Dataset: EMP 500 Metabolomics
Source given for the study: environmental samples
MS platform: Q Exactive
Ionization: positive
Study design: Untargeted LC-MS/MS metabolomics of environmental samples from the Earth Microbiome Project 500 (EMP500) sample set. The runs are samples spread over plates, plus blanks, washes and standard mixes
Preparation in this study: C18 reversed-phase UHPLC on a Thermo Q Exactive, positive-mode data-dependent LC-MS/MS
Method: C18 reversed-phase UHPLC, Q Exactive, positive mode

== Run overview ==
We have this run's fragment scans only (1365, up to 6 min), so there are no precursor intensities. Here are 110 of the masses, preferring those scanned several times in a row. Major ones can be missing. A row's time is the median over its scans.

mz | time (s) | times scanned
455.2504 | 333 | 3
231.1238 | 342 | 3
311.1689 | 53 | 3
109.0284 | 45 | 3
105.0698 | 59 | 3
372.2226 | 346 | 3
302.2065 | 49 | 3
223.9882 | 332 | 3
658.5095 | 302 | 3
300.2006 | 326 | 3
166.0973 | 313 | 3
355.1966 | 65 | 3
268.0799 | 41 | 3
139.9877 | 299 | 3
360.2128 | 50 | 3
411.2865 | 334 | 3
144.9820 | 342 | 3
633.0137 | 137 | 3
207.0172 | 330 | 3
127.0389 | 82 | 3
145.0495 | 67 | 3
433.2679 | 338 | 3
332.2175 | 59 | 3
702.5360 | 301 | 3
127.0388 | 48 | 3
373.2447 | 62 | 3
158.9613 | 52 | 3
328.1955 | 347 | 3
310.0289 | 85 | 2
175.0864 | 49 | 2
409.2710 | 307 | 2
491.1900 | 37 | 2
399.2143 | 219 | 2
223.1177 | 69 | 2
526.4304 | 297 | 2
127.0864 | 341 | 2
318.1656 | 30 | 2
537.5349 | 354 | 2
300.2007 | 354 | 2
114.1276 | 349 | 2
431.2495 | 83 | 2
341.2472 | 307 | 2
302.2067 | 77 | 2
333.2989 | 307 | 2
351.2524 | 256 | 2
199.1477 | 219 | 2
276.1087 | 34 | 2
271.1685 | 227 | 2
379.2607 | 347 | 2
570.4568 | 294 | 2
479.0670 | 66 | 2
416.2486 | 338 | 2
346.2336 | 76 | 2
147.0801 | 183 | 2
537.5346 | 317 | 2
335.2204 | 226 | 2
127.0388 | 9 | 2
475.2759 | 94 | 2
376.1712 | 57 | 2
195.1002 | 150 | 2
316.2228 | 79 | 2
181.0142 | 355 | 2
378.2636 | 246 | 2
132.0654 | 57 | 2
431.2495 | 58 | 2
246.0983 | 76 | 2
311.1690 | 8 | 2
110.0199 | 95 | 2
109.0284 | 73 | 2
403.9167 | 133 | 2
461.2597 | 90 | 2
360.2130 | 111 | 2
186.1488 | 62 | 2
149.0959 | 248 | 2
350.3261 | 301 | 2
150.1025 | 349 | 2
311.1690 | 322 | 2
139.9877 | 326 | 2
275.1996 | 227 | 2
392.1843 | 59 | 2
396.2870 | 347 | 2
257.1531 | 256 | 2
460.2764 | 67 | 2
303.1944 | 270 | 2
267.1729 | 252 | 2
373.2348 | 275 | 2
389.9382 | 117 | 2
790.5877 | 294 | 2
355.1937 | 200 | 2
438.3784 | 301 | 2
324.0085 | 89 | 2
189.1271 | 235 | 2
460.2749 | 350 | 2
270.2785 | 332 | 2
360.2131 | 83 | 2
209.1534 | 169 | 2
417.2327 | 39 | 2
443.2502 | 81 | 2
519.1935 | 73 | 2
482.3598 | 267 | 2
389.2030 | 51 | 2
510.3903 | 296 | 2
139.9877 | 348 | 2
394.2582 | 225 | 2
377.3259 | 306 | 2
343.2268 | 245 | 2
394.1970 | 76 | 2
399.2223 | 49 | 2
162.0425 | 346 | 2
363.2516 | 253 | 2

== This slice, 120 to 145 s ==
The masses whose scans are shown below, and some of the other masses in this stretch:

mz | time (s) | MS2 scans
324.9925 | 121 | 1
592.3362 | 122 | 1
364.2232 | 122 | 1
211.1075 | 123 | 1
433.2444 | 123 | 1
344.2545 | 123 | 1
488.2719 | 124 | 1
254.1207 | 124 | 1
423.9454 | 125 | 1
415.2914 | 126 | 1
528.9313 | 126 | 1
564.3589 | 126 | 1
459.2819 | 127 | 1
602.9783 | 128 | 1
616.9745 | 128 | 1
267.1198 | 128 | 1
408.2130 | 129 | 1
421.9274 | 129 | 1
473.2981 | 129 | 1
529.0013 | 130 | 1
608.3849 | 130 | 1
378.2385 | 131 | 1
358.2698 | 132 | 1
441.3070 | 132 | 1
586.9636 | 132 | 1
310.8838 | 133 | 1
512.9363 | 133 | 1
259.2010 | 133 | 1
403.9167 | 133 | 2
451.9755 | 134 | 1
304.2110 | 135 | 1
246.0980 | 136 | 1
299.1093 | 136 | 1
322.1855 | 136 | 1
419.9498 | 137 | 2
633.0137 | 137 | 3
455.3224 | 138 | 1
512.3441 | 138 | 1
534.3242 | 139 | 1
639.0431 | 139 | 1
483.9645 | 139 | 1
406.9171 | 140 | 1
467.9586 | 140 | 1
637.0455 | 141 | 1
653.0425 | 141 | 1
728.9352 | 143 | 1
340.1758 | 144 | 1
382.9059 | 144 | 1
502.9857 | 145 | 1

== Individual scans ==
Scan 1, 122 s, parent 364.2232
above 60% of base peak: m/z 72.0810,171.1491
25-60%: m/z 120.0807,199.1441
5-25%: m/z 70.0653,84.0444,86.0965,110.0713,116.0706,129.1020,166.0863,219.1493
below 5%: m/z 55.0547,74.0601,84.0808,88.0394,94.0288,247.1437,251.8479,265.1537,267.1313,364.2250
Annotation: Ion C19H30N3O4+, likely [M+H]+ of C19H29N3O4; structure open. (p = 0.99). Class: Polypeptides.
Ranked candidates for C19H29N3O4 [M+H]+: 0.48 Val-Val-Phe, CC(C)C(N)C(=O)NC(C(=O)NC(Cc1ccccc1)C(=O)O)C(C)C; 0.03 Val-Phe-Val, CC(C)C(N)C(=O)NC(Cc1ccccc1)C(=O)NC(C(=O)O)C(C)C; 0.49 none of these
Assigned peaks: 364.2250 C19H30N3O4+ (precursor); 247.1437 C14H19N2O2+; 219.1493 C13H19N2O+; 199.1441 C10H19N2O2+; 171.1491 C9H19N2O+; 166.0863 C9H12NO2+; 129.1020 C6H13N2O+; 120.0807 C8H10N+; 116.0706 C5H10NO2+; 110.0713 C5H8N3+; 86.0965 C5H12N+; 84.0808 C5H10N+; 84.0444 C4H6NO+; 72.0810 C4H10N+; 70.0653 C4H8N+

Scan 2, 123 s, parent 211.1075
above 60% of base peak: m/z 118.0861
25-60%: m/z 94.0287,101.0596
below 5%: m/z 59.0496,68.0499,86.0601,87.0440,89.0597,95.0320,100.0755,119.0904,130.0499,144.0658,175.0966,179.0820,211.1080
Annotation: Tentatively methyl 4-(1H-pyrrole-2-carbonylamino)butanoate, COC(=O)CCCNC(=O)c1ccc[nH]1 (C10H14N2O3, [M+H]+). (p = 0.60). Class: Carboxylic acids and derivatives.
Ranked candidates for C10H14N2O3 [M+H]+: 0.60 methyl 4-(1H-pyrrole-2-carbonylamino)butanoate, COC(=O)CCCNC(=O)c1ccc[nH]1; 0.40 none of these
Assigned peaks: 211.1080 C10H15N2O3+ (precursor); 118.0861 C5H12NO2+ (C5H3NO lost); 101.0596 C5H9O2+; 100.0755 C5H10NO+; 94.0287 C5H4NO+; 87.0440 C4H7O2+

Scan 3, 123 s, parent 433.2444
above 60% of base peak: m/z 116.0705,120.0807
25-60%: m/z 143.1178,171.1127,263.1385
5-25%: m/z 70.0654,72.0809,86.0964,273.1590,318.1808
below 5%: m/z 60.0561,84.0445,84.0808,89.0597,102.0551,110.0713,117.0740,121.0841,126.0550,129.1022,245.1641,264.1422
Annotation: Ion C22H33N4O5+, likely [M+H]+ of C22H32N4O5; structure open. (p = 0.99). Class: Polypeptides.
Ranked candidates for C22H32N4O5 [M+H]+: 0.14 CC(N)C(=O)NC(C(=O)NC(Cc1ccccc1)C(=O)N1CCCC1C(=O)O)C(C)C (in silico); 0.86 none of these
Assigned peaks: 318.1808 C17H24N3O3+; 273.1590 C16H21N2O2+; 263.1385 C14H19N2O3+; 171.1127 C8H15N2O2+; 143.1178 C7H15N2O+; 120.0807 C8H10N+; 116.0705 C5H10NO2+; 86.0964 C5H12N+; 72.0809 C4H10N+; 70.0654 C4H8N+

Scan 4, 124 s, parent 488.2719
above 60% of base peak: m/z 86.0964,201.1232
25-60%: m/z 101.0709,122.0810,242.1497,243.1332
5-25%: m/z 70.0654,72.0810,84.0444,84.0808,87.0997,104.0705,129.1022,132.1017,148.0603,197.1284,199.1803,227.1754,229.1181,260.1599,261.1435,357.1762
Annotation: Ion C21H38N5O8+, likely [M+H]+ of C21H37N5O8; structure open. (p = 0.94).
Assigned peaks: 357.1762 C15H25N4O6+; 261.1435 C11H21N2O5+; 260.1599 C11H22N3O4+; 243.1332 C11H19N2O4+; 242.1497 C11H20N3O3+; 229.1181 C10H17N2O4+; 227.1754 C12H23N2O2+; 201.1232 C9H17N2O3+; 199.1803 C11H23N2O+; 197.1284 C10H17N2O2+; 148.0603 C5H10NO4+; 132.1017 C6H14NO2+; 129.1022 C6H13N2O+; 122.0810 C4H12NO3+; 104.0705 C4H10NO2+; 101.0709 C4H9N2O+; 86.0964 C5H12N+; 84.0808 C5H10N+; 84.0444 C4H6NO+; 72.0810 C4H10N+; 70.0654 C4H8N+

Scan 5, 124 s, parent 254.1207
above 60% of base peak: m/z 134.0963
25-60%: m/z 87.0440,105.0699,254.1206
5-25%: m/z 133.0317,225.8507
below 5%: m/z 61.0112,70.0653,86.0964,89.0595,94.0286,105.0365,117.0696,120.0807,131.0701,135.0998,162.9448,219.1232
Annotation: Ranked ion formulas (unconfirmed): C13H20NO2S+, score 0.78. If right, neutral C13H19NO2S, [M+H]+. Under C13H20NO2S+: fragment formulas: 134.0963 C9H12N+, 133.0317 C5H9O2S+, 105.0699 C8H9+, 87.0440 C4H7O2+.

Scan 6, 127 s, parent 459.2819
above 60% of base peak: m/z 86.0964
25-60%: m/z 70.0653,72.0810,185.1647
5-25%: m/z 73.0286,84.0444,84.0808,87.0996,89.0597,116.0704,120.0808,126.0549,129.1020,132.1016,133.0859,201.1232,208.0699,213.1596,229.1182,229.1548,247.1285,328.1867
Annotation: Ion C21H39N4O7+, likely [M+H]+ of C21H38N4O7; structure open. (p = 0.91).
Ranked candidates for C21H38N4O7 [M+H]+: 0.16 CC(C)CC(NC(=O)C(NC(=O)C(N)CCC(=O)O)C(C)C)C(=O)NC(C(=O)O)C(C)C (in silico); 0.84 none of these
Assigned peaks: 328.1867 C15H26N3O5+; 247.1285 C10H19N2O5+; 229.1548 C11H21N2O3+; 229.1182 C10H17N2O4+; 213.1596 C11H21N2O2+; 201.1232 C9H17N2O3+; 185.1647 C10H21N2O+; 133.0859 C6H13O3+; 132.1016 C6H14NO2+; 129.1020 C6H13N2O+; 126.0549 C6H8NO2+; 120.0808 C8H10N+; 116.0704 C5H10NO2+; 89.0597 C4H9O2+; 86.0964 C5H12N+; 84.0808 C5H10N+; 84.0444 C4H6NO+; 73.0286 C3H5O2+; 72.0810 C4H10N+; 70.0653 C4H8N+

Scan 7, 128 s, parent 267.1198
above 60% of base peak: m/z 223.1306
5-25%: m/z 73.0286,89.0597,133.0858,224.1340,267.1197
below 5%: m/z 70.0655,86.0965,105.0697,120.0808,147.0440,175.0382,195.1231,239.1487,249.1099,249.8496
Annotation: Ion formula C12H20NaO5+; adduct and structure open. Another ion of the same compound would help confirm this. (p = 0.95).
Assigned peaks: 267.1197 C12H20NaO5+ (precursor); 223.1306 C11H20NaO3+ (CO2 lost); 133.0858 C6H13O3+; 89.0597 C4H9O2+; 73.0286 C3H5O2+

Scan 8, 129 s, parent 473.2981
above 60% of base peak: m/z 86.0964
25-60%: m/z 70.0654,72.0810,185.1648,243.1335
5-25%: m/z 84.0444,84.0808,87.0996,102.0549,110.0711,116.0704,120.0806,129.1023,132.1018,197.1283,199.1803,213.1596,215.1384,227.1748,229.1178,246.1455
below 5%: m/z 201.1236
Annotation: Ion C22H41N4O7+, likely [M+H]+ of C22H40N4O7; structure open. (p = 0.97).
Assigned peaks: 246.1455 C10H20N3O4+; 243.1335 C11H19N2O4+; 229.1178 C10H17N2O4+; 227.1748 C12H23N2O2+; 215.1384 C10H19N2O3+; 213.1596 C11H21N2O2+; 201.1236 C9H17N2O3+; 199.1803 C11H23N2O+; 197.1283 C10H17N2O2+; 185.1648 C10H21N2O+; 132.1018 C6H14NO2+; 129.1023 C6H13N2O+; 120.0806 C8H10N+; 116.0704 C5H10NO2+; 110.0711 C5H8N3+; 102.0549 C4H8NO2+; 86.0964 C5H12N+; 84.0808 C5H10N+; 84.0444 C4H6NO+; 72.0810 C4H10N+; 70.0654 C4H8N+

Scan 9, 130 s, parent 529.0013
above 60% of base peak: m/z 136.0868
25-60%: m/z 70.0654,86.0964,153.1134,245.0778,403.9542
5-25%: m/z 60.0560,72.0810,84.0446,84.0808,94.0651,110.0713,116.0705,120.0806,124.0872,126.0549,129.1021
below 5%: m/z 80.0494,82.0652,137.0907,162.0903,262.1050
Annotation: Fragments with one fitting formula: 120.0806 C8H10N+, 116.0705 C5H10NO2+, 94.0651 C6H8N+, 86.0964 C5H12N+, 84.0808 C5H10N+, 84.0446 C4H6NO+, 72.0810 C4H10N+, 70.0654 C4H8N+.

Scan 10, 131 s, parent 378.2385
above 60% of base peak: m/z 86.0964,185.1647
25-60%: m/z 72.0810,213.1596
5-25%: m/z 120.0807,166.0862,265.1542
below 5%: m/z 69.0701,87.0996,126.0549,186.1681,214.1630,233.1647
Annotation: Ion C20H32N3O4+, likely [M+H]+ of C20H31N3O4; structure open. (p = 1.00). Class: Polypeptides.
Ranked candidates for C20H31N3O4 [M+H]+: 0.44 Ile-Val-Phe, CCC(C)C(N)C(=O)NC(C(=O)NC(Cc1ccccc1)C(=O)O)C(C)C; 0.04 Leu-Val-Phe, CC(C)CC(N)C(=O)NC(C(=O)NC(Cc1ccccc1)C(=O)O)C(C)C; 0.03 Val-Ile-Phe, CCC(C)C(NC(=O)C(N)C(C)C)C(=O)NC(Cc1ccccc1)C(=O)O; 0.49 none of these
Assigned peaks: 265.1542 C14H21N2O3+; 213.1596 C11H21N2O2+; 185.1647 C10H21N2O+; 166.0862 C9H12NO2+; 120.0807 C8H10N+; 86.0964 C5H12N+; 72.0810 C4H10N+

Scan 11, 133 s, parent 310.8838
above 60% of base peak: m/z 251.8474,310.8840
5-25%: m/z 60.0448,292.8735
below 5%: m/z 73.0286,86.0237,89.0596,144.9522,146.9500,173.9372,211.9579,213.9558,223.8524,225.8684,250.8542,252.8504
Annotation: Likely inorganic or metal-containing ion. (p = 0.80)

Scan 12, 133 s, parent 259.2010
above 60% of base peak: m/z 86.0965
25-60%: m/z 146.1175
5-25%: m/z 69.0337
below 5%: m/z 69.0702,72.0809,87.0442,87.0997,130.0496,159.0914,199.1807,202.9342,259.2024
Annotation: Ion C13H27N2O3+, likely [M+H]+ of C13H26N2O3; structure open. (p = 0.99). Class: Carboxylic acids and derivatives.
Assigned peaks: 259.2024 C13H27N2O3+ (precursor); 146.1175 C7H16NO2+; 86.0965 C5H12N+; 69.0337 C4H5O+

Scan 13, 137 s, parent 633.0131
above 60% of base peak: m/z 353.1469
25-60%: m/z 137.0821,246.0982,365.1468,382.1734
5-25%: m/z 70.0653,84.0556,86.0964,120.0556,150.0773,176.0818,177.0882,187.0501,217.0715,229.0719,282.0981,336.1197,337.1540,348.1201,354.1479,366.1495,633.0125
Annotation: Fragments with one fitting formula: 86.0964 C5H12N+, 70.0653 C4H8N+.

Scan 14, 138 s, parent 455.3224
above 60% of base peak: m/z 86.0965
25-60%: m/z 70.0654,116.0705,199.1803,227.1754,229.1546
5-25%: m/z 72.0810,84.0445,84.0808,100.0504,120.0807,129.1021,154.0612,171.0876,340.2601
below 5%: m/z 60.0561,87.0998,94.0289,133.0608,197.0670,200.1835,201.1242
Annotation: Ion C23H43N4O5+, likely [M+H]+ of C23H42N4O5; structure open. (p = 0.96).
Assigned peaks: 340.2601 C18H34N3O3+; 229.1546 C11H21N2O3+; 227.1754 C12H23N2O2+; 199.1803 C11H23N2O+; 171.0876 C6H11N4O2+; 154.0612 C6H8N3O2+; 133.0608 C4H9N2O3+; 129.1021 C6H13N2O+; 120.0807 C8H10N+; 116.0705 C5H10NO2+; 100.0504 C3H6N3O+; 94.0289 C5H4NO+; 86.0965 C5H12N+; 84.0808 C5H10N+; 84.0445 C4H6NO+; 72.0810 C4H10N+; 70.0654 C4H8N+

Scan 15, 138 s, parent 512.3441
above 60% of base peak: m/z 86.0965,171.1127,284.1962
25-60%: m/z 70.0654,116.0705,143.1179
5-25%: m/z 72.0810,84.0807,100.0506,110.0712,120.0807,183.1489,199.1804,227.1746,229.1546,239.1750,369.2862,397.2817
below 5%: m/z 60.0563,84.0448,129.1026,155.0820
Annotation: Ion C25H46N5O6+, likely [M+H]+ of C25H45N5O6; structure open. (p = 0.99).
Assigned peaks: 397.2817 C20H37N4O4+; 369.2862 C19H37N4O3+; 284.1962 C14H26N3O3+; 239.1750 C13H23N2O2+; 229.1546 C11H21N2O3+; 227.1746 C12H23N2O2+; 199.1804 C11H23N2O+; 183.1489 C10H19N2O+; 171.1127 C8H15N2O2+; 155.0820 C7H11N2O2+; 143.1179 C7H15N2O+; 129.1026 C6H13N2O+; 120.0807 C8H10N+; 116.0705 C5H10NO2+; 110.0712 C5H8N3+; 100.0506 C3H6N3O+; 86.0965 C5H12N+; 84.0807 C5H10N+; 72.0810 C4H10N+; 70.0654 C4H8N+

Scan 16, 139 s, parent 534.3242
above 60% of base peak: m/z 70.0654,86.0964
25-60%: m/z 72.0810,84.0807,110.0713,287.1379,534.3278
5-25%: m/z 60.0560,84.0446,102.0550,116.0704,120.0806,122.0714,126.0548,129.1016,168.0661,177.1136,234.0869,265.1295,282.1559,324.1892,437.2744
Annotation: Appears at about the same time as scan 15, and the two masses fit one molecule, C25H45N5O6, as [M+H]+ there and [M+Na]+ here. The ion is then C25H45N5NaO6+.
Assigned peaks: 534.3278 C25H45N5NaO6+ (precursor); 234.0869 C11H12N3O3+; 168.0661 C8H10NO3+; 129.1016 C6H13N2O+; 126.0548 C6H8NO2+; 122.0714 C6H8N3+; 120.0806 C8H10N+; 116.0704 C5H10NO2+; 110.0713 C5H8N3+; 102.0550 C4H8NO2+; 86.0964 C5H12N+; 84.0807 C5H10N+; 84.0446 C4H6NO+; 72.0810 C4H10N+; 70.0654 C4H8N+

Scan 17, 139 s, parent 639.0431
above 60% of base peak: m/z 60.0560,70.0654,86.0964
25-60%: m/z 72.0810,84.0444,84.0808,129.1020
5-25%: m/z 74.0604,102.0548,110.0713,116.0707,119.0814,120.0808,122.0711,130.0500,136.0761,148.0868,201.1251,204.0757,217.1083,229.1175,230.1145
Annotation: Fragments with one fitting formula: 136.0761 C8H10NO+, 130.0500 C5H8NO3+, 120.0808 C8H10N+, 119.0814 C4H11N2O2+, 116.0707 C5H10NO2+, 102.0548 C4H8NO2+, 86.0964 C5H12N+, 84.0808 C5H10N+, 84.0444 C4H6NO+, 74.0604 C3H8NO+, 72.0810 C4H10N+, 70.0654 C4H8N+.

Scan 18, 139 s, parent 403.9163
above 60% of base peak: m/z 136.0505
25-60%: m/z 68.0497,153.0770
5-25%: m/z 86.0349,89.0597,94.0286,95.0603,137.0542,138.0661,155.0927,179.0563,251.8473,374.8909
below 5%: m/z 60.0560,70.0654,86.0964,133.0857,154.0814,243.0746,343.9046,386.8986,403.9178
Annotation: Fragments with one fitting formula: 95.0603 C5H7N2+, 89.0597 C4H9O2+, 68.0497 C4H6N+.

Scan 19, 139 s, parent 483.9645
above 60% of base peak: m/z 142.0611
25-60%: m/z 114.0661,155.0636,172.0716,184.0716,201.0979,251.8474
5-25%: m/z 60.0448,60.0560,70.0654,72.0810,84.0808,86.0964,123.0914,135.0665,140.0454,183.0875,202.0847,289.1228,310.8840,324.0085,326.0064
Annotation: Fragments with one fitting formula: 123.0914 C7H11N2+, 86.0964 C5H12N+, 84.0808 C5H10N+, 72.0810 C4H10N+, 70.0654 C4H8N+, 60.0448 C2H6NO+.

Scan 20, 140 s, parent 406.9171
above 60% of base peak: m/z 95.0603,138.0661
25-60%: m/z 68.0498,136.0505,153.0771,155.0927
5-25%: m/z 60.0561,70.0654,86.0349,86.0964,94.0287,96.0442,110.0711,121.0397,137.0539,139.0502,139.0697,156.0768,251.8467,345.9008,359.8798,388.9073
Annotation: Losses from the precursor: H2O to 388.9073. Fragments with one fitting formula: 139.0502 C6H7N2O2+, 110.0711 C5H8N3+, 95.0603 C5H7N2+, 86.0964 C5H12N+, 70.0654 C4H8N+, 68.0498 C4H6N+.

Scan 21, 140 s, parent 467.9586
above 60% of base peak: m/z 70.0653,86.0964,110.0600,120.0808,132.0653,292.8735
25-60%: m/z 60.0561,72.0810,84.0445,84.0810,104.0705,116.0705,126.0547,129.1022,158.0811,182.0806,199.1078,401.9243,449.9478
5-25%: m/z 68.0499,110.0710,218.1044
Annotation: Losses from the precursor: H2O to 449.9478. Fragments with one fitting formula: 132.0653 C5H10NO3+, 120.0808 C8H10N+, 116.0705 C5H10NO2+, 110.0710 C5H8N3+, 104.0705 C4H10NO2+, 86.0964 C5H12N+, 84.0810 C5H10N+, 84.0445 C4H6NO+, 72.0810 C4H10N+, 70.0653 C4H8N+, 68.0499 C4H6N+.

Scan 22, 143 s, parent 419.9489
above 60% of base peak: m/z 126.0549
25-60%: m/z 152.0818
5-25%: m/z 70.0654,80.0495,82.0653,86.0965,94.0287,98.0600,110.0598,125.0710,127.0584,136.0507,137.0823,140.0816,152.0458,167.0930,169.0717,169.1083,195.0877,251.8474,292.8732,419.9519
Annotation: Fragments with one fitting formula: 140.0816 C6H10N3O+, 86.0965 C5H12N+, 82.0653 C5H8N+, 80.0495 C5H6N+, 70.0654 C4H8N+.

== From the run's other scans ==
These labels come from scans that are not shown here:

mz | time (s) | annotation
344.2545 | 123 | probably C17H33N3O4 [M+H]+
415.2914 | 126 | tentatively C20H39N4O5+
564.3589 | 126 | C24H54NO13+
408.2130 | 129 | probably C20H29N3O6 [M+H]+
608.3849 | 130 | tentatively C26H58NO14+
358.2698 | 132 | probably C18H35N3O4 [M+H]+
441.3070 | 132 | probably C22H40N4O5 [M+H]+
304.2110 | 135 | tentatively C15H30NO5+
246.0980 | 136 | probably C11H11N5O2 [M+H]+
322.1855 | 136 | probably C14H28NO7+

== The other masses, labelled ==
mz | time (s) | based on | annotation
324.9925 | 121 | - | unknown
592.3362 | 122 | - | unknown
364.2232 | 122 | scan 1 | probably C19H29N3O4 [M+H]+
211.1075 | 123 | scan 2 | tentatively methyl 4-(1H-pyrrole-2-carbonylamino)butanoate, C10H14N2O3 [M+H]+
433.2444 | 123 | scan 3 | probably C22H32N4O5 [M+H]+
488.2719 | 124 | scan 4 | probably C21H37N5O8 [M+H]+
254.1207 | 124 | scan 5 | unknown
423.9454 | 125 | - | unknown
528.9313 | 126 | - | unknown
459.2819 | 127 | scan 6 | probably C21H38N4O7 [M+H]+
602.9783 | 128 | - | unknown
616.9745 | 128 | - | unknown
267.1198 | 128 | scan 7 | probably C12H20NaO5+
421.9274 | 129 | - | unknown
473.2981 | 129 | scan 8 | probably C22H40N4O7 [M+H]+
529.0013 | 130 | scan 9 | unknown
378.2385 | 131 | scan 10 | probably C20H31N3O4 [M+H]+
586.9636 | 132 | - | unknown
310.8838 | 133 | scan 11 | probably an inorganic or metal-containing ion
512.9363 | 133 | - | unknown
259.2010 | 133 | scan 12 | probably C13H26N2O3 [M+H]+
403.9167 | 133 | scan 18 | unknown
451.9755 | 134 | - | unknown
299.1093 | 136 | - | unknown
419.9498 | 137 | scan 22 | unknown
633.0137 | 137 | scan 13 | unknown
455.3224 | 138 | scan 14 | probably C23H42N4O5 [M+H]+
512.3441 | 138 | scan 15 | probably C25H45N5O6 [M+H]+
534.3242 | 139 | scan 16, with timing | probably [M+Na]+ of the molecule that gives 512.3441 (C25H45N5O6)
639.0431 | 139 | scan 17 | unknown
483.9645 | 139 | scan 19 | unknown
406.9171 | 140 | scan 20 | unknown
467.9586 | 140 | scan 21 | unknown
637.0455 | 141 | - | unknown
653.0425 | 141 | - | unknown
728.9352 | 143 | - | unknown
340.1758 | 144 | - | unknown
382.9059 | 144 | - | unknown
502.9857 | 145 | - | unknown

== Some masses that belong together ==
- At 138 s, 2 masses probably come from one molecule, C25H45N5O6: 512.3441 [M+H]+ and 534.3242 [M+Na]+.